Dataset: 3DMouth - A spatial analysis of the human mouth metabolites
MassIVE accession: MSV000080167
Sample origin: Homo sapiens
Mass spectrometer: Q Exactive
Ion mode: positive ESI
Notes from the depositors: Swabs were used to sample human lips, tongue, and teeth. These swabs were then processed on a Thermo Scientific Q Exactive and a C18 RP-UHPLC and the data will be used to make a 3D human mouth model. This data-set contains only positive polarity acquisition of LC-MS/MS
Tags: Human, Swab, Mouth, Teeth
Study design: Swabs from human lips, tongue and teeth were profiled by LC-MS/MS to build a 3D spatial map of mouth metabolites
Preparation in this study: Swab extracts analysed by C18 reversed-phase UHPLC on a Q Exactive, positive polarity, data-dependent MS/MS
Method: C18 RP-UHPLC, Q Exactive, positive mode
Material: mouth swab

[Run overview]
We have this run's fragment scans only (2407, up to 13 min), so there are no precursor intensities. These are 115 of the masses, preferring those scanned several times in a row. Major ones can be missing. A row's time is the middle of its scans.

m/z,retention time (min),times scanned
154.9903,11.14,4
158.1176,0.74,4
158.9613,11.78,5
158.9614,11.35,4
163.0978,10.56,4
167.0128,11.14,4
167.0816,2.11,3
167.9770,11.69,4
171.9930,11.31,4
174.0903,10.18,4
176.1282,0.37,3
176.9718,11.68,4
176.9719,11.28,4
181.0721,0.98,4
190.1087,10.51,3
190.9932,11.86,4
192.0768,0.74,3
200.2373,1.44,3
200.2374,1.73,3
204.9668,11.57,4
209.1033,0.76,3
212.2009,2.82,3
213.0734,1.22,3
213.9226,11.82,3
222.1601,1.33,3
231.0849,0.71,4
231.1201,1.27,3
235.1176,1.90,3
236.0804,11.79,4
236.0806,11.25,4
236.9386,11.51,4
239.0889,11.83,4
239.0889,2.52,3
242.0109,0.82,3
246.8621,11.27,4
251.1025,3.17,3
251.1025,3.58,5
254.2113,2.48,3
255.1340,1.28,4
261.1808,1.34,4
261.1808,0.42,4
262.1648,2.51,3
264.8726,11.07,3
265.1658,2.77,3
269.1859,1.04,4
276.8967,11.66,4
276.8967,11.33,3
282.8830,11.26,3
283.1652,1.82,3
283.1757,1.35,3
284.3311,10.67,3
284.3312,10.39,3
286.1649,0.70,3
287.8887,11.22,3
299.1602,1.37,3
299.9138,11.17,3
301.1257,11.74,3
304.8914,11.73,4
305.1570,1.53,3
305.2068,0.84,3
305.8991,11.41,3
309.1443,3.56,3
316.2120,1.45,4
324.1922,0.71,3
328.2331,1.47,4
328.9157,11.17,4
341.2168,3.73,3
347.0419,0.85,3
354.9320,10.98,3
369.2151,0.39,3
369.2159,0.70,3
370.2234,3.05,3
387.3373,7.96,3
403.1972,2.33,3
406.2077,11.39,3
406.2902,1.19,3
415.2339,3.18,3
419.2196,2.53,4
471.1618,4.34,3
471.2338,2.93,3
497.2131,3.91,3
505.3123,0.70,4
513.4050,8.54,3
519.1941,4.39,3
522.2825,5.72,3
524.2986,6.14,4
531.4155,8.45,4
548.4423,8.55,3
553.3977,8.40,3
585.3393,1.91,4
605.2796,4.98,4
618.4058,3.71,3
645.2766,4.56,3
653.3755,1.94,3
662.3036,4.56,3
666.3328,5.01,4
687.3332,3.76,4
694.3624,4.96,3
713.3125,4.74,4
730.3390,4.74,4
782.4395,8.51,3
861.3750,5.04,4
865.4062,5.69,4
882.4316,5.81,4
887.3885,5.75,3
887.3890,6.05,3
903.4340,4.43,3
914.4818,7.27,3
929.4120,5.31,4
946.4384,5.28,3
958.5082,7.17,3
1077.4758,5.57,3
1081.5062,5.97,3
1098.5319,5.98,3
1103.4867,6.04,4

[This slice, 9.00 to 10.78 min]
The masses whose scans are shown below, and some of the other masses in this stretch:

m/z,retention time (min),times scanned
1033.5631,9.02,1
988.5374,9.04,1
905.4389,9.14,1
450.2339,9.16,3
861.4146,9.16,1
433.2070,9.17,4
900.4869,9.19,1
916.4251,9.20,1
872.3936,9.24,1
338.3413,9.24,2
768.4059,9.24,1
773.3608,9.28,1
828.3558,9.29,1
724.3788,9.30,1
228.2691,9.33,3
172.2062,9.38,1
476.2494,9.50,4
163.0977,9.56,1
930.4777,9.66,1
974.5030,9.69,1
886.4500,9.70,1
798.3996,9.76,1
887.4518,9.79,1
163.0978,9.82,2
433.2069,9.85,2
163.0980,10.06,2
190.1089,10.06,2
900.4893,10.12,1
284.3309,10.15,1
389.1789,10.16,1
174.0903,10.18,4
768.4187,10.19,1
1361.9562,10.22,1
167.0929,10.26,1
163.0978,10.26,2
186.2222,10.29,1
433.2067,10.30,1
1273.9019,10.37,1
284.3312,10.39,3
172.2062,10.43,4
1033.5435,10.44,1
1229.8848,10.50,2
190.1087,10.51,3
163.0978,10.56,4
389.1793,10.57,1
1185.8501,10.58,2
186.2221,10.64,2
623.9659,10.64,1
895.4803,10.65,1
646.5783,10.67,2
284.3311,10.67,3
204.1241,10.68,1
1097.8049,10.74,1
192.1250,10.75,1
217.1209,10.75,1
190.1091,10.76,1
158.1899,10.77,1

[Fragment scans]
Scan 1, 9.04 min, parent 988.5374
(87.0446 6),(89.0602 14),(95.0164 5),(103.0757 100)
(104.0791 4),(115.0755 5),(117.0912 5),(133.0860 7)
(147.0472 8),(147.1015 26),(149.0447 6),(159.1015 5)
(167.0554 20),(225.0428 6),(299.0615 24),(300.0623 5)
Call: Small ions: 89.0602 C4H9O2+, 87.0446 C4H7O2+.

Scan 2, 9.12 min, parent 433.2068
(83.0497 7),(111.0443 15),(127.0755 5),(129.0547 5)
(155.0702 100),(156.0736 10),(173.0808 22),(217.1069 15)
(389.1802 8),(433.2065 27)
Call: Tentatively 1,4,7,14,17,20-hexaoxacyclohexacosane-8,13,21,26-tetrone, O=C1CCCCC(=O)OCCOCCOC(=O)CCCCC(=O)OCCOCCO1 (C20H32O10, [M+H]+). Confidence 0.67. Likely class: Carboxylic acids and derivatives.
Annotated peaks:
- 83.0497 = C5H7O+
- 111.0443 = C6H7O2+
- 127.0755 = C7H11O2+
- 129.0547 = C6H9O3+
- 217.1069 = C10H17O5+
- 389.1802 = C18H29O9+ (C2H4O lost)
- 433.2065 = precursor
Chance of each structure for C20H32O10 [M+H]+:
- 67% 1,4,7,14,17,20-hexaoxacyclohexacosane-8,13,21,26-tetrone, O=C1CCCCC(=O)OCCOCCOC(=O)CCCCC(=O)OCCOCCO1
- 33% something else

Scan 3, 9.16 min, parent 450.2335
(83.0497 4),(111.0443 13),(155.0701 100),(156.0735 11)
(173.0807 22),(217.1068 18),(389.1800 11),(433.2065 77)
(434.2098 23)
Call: Likely 1,4,7,14,17,20-hexaoxacyclohexacosane-8,13,21,26-tetrone, O=C1CCCCC(=O)OCCOCCOC(=O)CCCCC(=O)OCCOCCO1 (C20H32O10, [M+NH4]+). Confidence 0.74. Likely class: Carboxylic acids and derivatives.
Annotated peaks:
- 83.0497 = C5H7O+
- 111.0443 = C6H7O2+
- 217.1068 = C10H17O5+
- 389.1800 = C18H29O9+ (C2H7NO lost)
- 433.2065 = C20H33O10+ (NH3 lost)
Chance of each structure for C20H32O10 [M+NH4]+:
- 74% 1,4,7,14,17,20-hexaoxacyclohexacosane-8,13,21,26-tetrone, O=C1CCCCC(=O)OCCOCCOC(=O)CCCCC(=O)OCCOCCO1
- 26% something else

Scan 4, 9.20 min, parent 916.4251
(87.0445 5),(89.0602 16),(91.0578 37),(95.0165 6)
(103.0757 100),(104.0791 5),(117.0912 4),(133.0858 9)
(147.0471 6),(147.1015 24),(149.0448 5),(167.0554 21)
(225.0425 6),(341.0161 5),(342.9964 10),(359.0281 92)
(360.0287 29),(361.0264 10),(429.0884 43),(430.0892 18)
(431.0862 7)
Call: Small ions: 89.0602 C4H9O2+, 87.0445 C4H7O2+. Often a marker: 89.0602 (polyethylene glycol unit); isomers are possible.

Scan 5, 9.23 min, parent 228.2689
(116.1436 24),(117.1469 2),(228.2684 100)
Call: The ion is C15H34N+. Confidence 0.98. Likely class: Organonitrogen compounds. A better scan would help confirm this.
Annotated peaks:
- 116.1436 = C7H18N+
- 228.2684 = precursor

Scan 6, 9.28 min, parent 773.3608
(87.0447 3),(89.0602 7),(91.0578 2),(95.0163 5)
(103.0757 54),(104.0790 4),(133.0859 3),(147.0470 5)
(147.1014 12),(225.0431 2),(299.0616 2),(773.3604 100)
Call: Small ions: 89.0602 C4H9O2+, 87.0447 C4H7O2+.

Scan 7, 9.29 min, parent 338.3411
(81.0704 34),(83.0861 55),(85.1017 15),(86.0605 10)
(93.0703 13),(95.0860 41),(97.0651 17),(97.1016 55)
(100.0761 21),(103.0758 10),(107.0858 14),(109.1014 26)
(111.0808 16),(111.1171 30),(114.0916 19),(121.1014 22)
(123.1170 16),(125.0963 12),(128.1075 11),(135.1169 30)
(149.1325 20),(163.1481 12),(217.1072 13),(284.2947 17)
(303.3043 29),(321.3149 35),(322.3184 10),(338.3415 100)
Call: Ion C22H44NO+, likely [M+H]+ of C22H43NO; structure open. Confidence 0.96. Likely class: Fatty Acyls.
Annotated peaks:
- 81.0704 = C6H9+
- 83.0861 = C6H11+
- 85.1017 = C6H13+
- 86.0605 = C4H8NO+
- 93.0703 = C7H9+
- 95.0860 = C7H11+
- 97.0651 = C6H9O+
- 97.1016 = C7H13+
- 100.0761 = C5H10NO+
- 107.0858 = C8H11+
- 109.1014 = C8H13+
- 111.0808 = C7H11O+
- 111.1171 = C8H15+
- 114.0916 = C6H12NO+
- 121.1014 = C9H13+
- 123.1170 = C9H15+
- 125.0963 = C8H13O+
- 128.1075 = C7H14NO+
- 135.1169 = C10H15+
- 149.1325 = C11H17+
- 163.1481 = C12H19+
- 284.2947 = C18H38NO+ (C4H6 lost)
- 303.3043 = C22H39+ (H2O + NH3 lost)
- 321.3149 = C22H41O+ (NH3 lost)
- 338.3415 = precursor

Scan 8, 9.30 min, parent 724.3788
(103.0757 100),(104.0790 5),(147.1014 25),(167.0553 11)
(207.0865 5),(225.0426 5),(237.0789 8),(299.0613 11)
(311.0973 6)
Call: Candidate ion formulas, none certain: C33H58NO16+, score 0.17; C30H62NO16S+, score 0.12.

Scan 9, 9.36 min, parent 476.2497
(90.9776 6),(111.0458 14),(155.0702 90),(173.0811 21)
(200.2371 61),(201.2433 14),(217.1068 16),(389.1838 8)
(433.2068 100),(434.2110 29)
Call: Candidate ion formulas, none certain: C22H38NO10+, score 0.44.

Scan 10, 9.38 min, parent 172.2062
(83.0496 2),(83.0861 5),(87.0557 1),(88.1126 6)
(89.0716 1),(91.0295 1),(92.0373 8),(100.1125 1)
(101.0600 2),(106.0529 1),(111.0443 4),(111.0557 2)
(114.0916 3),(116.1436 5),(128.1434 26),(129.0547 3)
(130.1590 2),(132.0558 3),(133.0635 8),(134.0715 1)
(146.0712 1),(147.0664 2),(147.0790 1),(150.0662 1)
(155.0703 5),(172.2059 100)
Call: Ion C11H26N+, likely [M+H]+ of C11H25N; structure open. Confidence 0.78. Likely class: Organonitrogen compounds. A better scan would help confirm this.
Annotated peaks:
- 83.0861 = C6H11+
- 88.1126 = C5H14N+ (C6H12 lost)
- 100.1125 = C6H14N+ (C5H12 lost)
- 116.1436 = C7H18N+ (C4H8 lost)
- 128.1434 = C8H18N+ (C3H8 lost)
- 130.1590 = C8H20N+ (C3H6 lost)
- 172.2059 = precursor

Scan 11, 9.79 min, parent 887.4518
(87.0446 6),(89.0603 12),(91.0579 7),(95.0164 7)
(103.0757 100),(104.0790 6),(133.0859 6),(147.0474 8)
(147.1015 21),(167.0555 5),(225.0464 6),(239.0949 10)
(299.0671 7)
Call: Small ions: 89.0603 C4H9O2+, 87.0446 C4H7O2+.

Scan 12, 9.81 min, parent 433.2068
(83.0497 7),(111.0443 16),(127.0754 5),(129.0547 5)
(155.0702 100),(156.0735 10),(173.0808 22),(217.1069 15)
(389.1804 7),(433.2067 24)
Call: Tentatively 1,4,7,14,17,20-hexaoxacyclohexacosane-8,13,21,26-tetrone, O=C1CCCCC(=O)OCCOCCOC(=O)CCCCC(=O)OCCOCCO1 (C20H32O10, [M+H]+). Confidence 0.67. Likely class: Carboxylic acids and derivatives.
Annotated peaks:
- 83.0497 = C5H7O+
- 111.0443 = C6H7O2+
- 127.0754 = C7H11O2+
- 129.0547 = C6H9O3+
- 217.1069 = C10H17O5+
- 389.1804 = C18H29O9+ (C2H4O lost)
- 433.2067 = precursor
Chance of each structure for C20H32O10 [M+H]+:
- 67% 1,4,7,14,17,20-hexaoxacyclohexacosane-8,13,21,26-tetrone, O=C1CCCCC(=O)OCCOCCOC(=O)CCCCC(=O)OCCOCCO1
- 33% something else

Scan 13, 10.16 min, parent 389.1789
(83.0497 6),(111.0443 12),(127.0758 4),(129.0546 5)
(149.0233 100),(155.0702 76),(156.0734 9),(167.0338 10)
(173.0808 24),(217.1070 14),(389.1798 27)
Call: Tentatively 1,4,7,14,17-pentaoxacyclotricosane-8,13,18,23-tetrone, O=C1CCCCC(=O)OCCOC(=O)CCCCC(=O)OCCOCCO1 (C18H28O9, [M+H]+). Confidence 0.65.
Annotated peaks:
- 83.0497 = C5H7O+
- 111.0443 = C6H7O2+
- 127.0758 = C7H11O2+
- 129.0546 = C6H9O3+
- 149.0233 = C8H5O3+
- 167.0338 = C8H7O4+
- 217.1070 = C10H17O5+
- 389.1798 = precursor
Chance of each structure for C18H28O9 [M+H]+:
- 65% 1,4,7,14,17-pentaoxacyclotricosane-8,13,18,23-tetrone, O=C1CCCCC(=O)OCCOC(=O)CCCCC(=O)OCCOCCO1
- 35% something else

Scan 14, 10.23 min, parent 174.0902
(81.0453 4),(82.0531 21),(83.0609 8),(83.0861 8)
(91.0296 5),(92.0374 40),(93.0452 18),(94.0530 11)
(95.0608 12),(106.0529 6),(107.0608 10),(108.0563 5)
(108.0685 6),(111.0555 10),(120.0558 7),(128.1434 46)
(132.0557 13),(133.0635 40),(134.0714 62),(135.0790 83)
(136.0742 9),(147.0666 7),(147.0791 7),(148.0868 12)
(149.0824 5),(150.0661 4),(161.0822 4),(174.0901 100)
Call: Small ions: 83.0861 C6H11+.

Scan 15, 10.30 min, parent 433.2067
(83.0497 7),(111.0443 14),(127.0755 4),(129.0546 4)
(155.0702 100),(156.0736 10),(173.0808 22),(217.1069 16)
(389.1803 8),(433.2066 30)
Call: Tentatively 1,4,7,14,17,20-hexaoxacyclohexacosane-8,13,21,26-tetrone, O=C1CCCCC(=O)OCCOCCOC(=O)CCCCC(=O)OCCOCCO1 (C20H32O10, [M+H]+). Confidence 0.67. Likely class: Carboxylic acids and derivatives.
Annotated peaks:
- 83.0497 = C5H7O+
- 111.0443 = C6H7O2+
- 127.0755 = C7H11O2+
- 129.0546 = C6H9O3+
- 217.1069 = C10H17O5+
- 389.1803 = C18H29O9+ (C2H4O lost)
- 433.2066 = precursor
Chance of each structure for C20H32O10 [M+H]+:
- 67% 1,4,7,14,17,20-hexaoxacyclohexacosane-8,13,21,26-tetrone, O=C1CCCCC(=O)OCCOCCOC(=O)CCCCC(=O)OCCOCCO1
- 33% something else

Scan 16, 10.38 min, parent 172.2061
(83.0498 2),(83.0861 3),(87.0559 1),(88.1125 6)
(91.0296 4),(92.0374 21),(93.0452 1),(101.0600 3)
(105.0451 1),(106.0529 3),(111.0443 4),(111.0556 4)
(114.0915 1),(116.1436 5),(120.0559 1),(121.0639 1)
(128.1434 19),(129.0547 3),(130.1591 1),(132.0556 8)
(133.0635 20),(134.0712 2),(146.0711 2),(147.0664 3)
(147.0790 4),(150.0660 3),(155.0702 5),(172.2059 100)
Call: Ion formula probably C11H26N+. This spectrum alone may not be enough to confirm it.

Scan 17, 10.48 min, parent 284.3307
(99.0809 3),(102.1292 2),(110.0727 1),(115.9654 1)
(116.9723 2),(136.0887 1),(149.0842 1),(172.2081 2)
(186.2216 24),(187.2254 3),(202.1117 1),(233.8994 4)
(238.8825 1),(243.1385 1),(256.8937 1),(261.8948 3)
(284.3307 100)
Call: Ion formula probably C19H42N+. A better scan would help confirm this. Confidence 0.81.
Annotated peaks:
- 102.1292 = C6H16N+
- 172.2081 = C11H26N+
- 186.2216 = C12H28N+ (C7H14 lost)
- 284.3307 = precursor

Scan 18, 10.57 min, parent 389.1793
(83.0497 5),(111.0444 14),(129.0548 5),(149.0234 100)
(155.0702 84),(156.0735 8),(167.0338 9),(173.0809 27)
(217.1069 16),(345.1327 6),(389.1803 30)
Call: Tentatively 1,4,7,14,17-pentaoxacyclotricosane-8,13,18,23-tetrone, O=C1CCCCC(=O)OCCOC(=O)CCCCC(=O)OCCOCCO1 (C18H28O9, [M+H]+). Confidence 0.65.
Annotated peaks:
- 83.0497 = C5H7O+
- 111.0444 = C6H7O2+
- 129.0548 = C6H9O3+
- 149.0234 = C8H5O3+
- 167.0338 = C8H7O4+
- 217.1069 = C10H17O5+
- 389.1803 = precursor
Chance of each structure for C18H28O9 [M+H]+:
- 65% 1,4,7,14,17-pentaoxacyclotricosane-8,13,18,23-tetrone, O=C1CCCCC(=O)OCCOC(=O)CCCCC(=O)OCCOCCO1
- 35% something else

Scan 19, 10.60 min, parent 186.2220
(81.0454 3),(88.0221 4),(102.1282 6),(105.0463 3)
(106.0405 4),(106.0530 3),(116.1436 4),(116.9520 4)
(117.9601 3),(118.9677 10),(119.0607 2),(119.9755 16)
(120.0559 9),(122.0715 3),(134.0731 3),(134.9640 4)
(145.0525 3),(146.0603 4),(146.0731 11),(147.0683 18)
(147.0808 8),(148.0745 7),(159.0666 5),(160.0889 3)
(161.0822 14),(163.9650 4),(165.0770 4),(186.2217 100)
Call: Ion formula probably C12H28N+. Possibly formed in the source.

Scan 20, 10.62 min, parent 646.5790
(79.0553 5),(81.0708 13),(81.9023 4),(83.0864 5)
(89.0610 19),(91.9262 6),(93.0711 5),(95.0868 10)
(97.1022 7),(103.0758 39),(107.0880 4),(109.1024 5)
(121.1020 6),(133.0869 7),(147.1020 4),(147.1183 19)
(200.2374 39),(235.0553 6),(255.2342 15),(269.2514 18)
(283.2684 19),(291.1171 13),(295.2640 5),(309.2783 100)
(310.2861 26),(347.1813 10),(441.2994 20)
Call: Ion formula probably C41H76NO4+. A better scan would help confirm this. Confidence 0.68.
Annotated peaks:
- 79.0553 = C6H7+
- 81.0708 = C6H9+
- 83.0864 = C6H11+
- 93.0711 = C7H9+
- 95.0868 = C7H11+
- 97.1022 = C7H13+
- 103.0758 = C5H11O2+
- 109.1024 = C8H13+
- 121.1020 = C9H13+
- 147.1020 = C7H15O3+
- 147.1183 = C11H15+
- 200.2374 = C13H30N+
- 255.2342 = C16H31O2+
- 269.2514 = C17H33O2+
- 295.2640 = C19H35O2+
- 309.2783 = C20H37O2+

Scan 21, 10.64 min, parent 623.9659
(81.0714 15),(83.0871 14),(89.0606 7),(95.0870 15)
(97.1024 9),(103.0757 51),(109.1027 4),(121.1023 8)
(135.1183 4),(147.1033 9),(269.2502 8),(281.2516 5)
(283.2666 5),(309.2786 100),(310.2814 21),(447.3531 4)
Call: Small ions: 121.1023 C9H13+, 97.1024 C7H13+, 95.0870 C7H11+, 89.0606 C4H9O2+, 83.0871 C6H11+, 81.0714 C6H9+.

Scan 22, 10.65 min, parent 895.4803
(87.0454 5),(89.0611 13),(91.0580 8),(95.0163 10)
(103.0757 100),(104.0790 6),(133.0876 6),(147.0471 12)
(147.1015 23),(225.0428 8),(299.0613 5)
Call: Small ions: 89.0611 C4H9O2+, 87.0454 C4H7O2+.

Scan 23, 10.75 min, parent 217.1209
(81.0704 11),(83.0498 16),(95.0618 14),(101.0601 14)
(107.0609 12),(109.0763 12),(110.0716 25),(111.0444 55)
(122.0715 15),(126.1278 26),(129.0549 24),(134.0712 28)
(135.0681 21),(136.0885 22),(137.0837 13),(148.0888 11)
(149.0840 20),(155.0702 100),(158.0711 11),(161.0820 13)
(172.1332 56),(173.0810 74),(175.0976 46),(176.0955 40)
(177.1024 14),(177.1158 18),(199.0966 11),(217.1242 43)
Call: Ion formula probably C10H13N6+. A better scan would help confirm this. Confidence 0.80.
Annotated peaks:
- 81.0704 = C6H9+
- 95.0618 = C5H7N2+
- 107.0609 = C6H7N2+
- 109.0763 = C6H9N2+
- 110.0716 = C5H8N3+
- 122.0715 = C6H8N3+ (C4H5N3 lost)
- 134.0712 = C7H8N3+ (C3H5N3 lost)
- 135.0681 = C6H7N4+ (C4H6N2 lost)
- 136.0885 = C7H10N3+ (C3H3N3 lost)
- 137.0837 = C6H9N4+ (C4H4N2 lost)
- 148.0888 = C8H10N3+ (C2H3N3 lost)
- 149.0840 = C7H9N4+ (C3H4N2 lost)
- 158.0711 = C9H8N3+ (CH5N3 lost)
- 161.0820 = C8H9N4+ (C2H4N2 lost)
- 175.0976 = C9H11N4+ (CH2N2 lost)
- 176.0955 = C8H10N5+ (C2H3N lost)
- 177.1158 = C9H13N4+ (CN2 lost)

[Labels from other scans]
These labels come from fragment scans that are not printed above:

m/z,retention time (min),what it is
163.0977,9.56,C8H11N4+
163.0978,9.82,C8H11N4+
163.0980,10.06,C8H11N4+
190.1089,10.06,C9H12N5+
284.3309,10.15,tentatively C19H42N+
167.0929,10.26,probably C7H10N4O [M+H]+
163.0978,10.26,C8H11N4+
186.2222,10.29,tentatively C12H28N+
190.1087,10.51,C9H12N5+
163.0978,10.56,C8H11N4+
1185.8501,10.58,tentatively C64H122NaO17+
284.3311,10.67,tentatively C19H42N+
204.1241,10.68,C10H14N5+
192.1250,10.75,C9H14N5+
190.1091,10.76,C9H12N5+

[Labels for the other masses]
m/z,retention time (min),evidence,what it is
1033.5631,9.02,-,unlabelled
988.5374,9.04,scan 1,unlabelled
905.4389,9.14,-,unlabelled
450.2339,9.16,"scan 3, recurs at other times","likely 1,4,7,14,17,20-hexaoxacyclohexacosane-8,13,21,26-tetrone, C20H32O10 [M+NH4]+, usually a lab contaminant (perhaps background, or a peak's tail)"
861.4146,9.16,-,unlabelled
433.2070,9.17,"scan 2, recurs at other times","tentatively 1,4,7,14,17,20-hexaoxacyclohexacosane-8,13,21,26-tetrone, C20H32O10 [M+H]+, usually a lab contaminant (perhaps background, or a peak's tail)"
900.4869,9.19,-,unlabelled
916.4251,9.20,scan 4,unlabelled
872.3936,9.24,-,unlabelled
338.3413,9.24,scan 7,probably C22H43NO [M+H]+
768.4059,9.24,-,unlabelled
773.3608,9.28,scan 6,unlabelled
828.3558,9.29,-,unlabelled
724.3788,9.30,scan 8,unlabelled
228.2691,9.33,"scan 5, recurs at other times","probably C15H34N+ (perhaps background, or a peak's tail)"
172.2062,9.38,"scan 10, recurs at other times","probably C11H25N [M+H]+ (perhaps background, or a peak's tail)"
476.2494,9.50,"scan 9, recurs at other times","unlabelled (perhaps background, or a peak's tail)"
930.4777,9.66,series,"probably a PEG-type polymer or detergent, one of a series with steps of C2H4O"
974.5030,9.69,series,"probably a PEG-type polymer or detergent, one of a series with steps of C2H4O"
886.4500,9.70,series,"probably a PEG-type polymer or detergent, one of a series with steps of C2H4O"
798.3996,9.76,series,"probably a PEG-type polymer or detergent, one of a series with steps of C2H4O"
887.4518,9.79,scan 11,unlabelled
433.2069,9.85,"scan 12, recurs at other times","tentatively 1,4,7,14,17,20-hexaoxacyclohexacosane-8,13,21,26-tetrone, C20H32O10 [M+H]+, usually a lab contaminant (perhaps background, or a peak's tail)"
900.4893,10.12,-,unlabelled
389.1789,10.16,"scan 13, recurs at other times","tentatively 1,4,7,14,17-pentaoxacyclotricosane-8,13,18,23-tetrone, C18H28O9 [M+H]+, usually a lab contaminant (perhaps background, or a peak's tail)"
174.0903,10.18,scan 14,unlabelled
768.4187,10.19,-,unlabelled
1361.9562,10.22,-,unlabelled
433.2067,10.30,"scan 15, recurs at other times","tentatively 1,4,7,14,17,20-hexaoxacyclohexacosane-8,13,21,26-tetrone, C20H32O10 [M+H]+, usually a lab contaminant (perhaps background, or a peak's tail)"
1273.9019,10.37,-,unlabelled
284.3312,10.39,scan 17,tentatively C19H42N+
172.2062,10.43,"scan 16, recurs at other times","tentatively C11H26N+ (perhaps background, or a peak's tail)"
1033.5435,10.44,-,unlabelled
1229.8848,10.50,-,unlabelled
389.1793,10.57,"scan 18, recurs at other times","tentatively 1,4,7,14,17-pentaoxacyclotricosane-8,13,18,23-tetrone, C18H28O9 [M+H]+, usually a lab contaminant (perhaps background, or a peak's tail)"
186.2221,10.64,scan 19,tentatively C12H28N+
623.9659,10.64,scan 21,unlabelled
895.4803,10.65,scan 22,unlabelled
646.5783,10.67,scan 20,tentatively C41H76NO4+
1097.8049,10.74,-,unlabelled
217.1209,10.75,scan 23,tentatively C10H13N6+
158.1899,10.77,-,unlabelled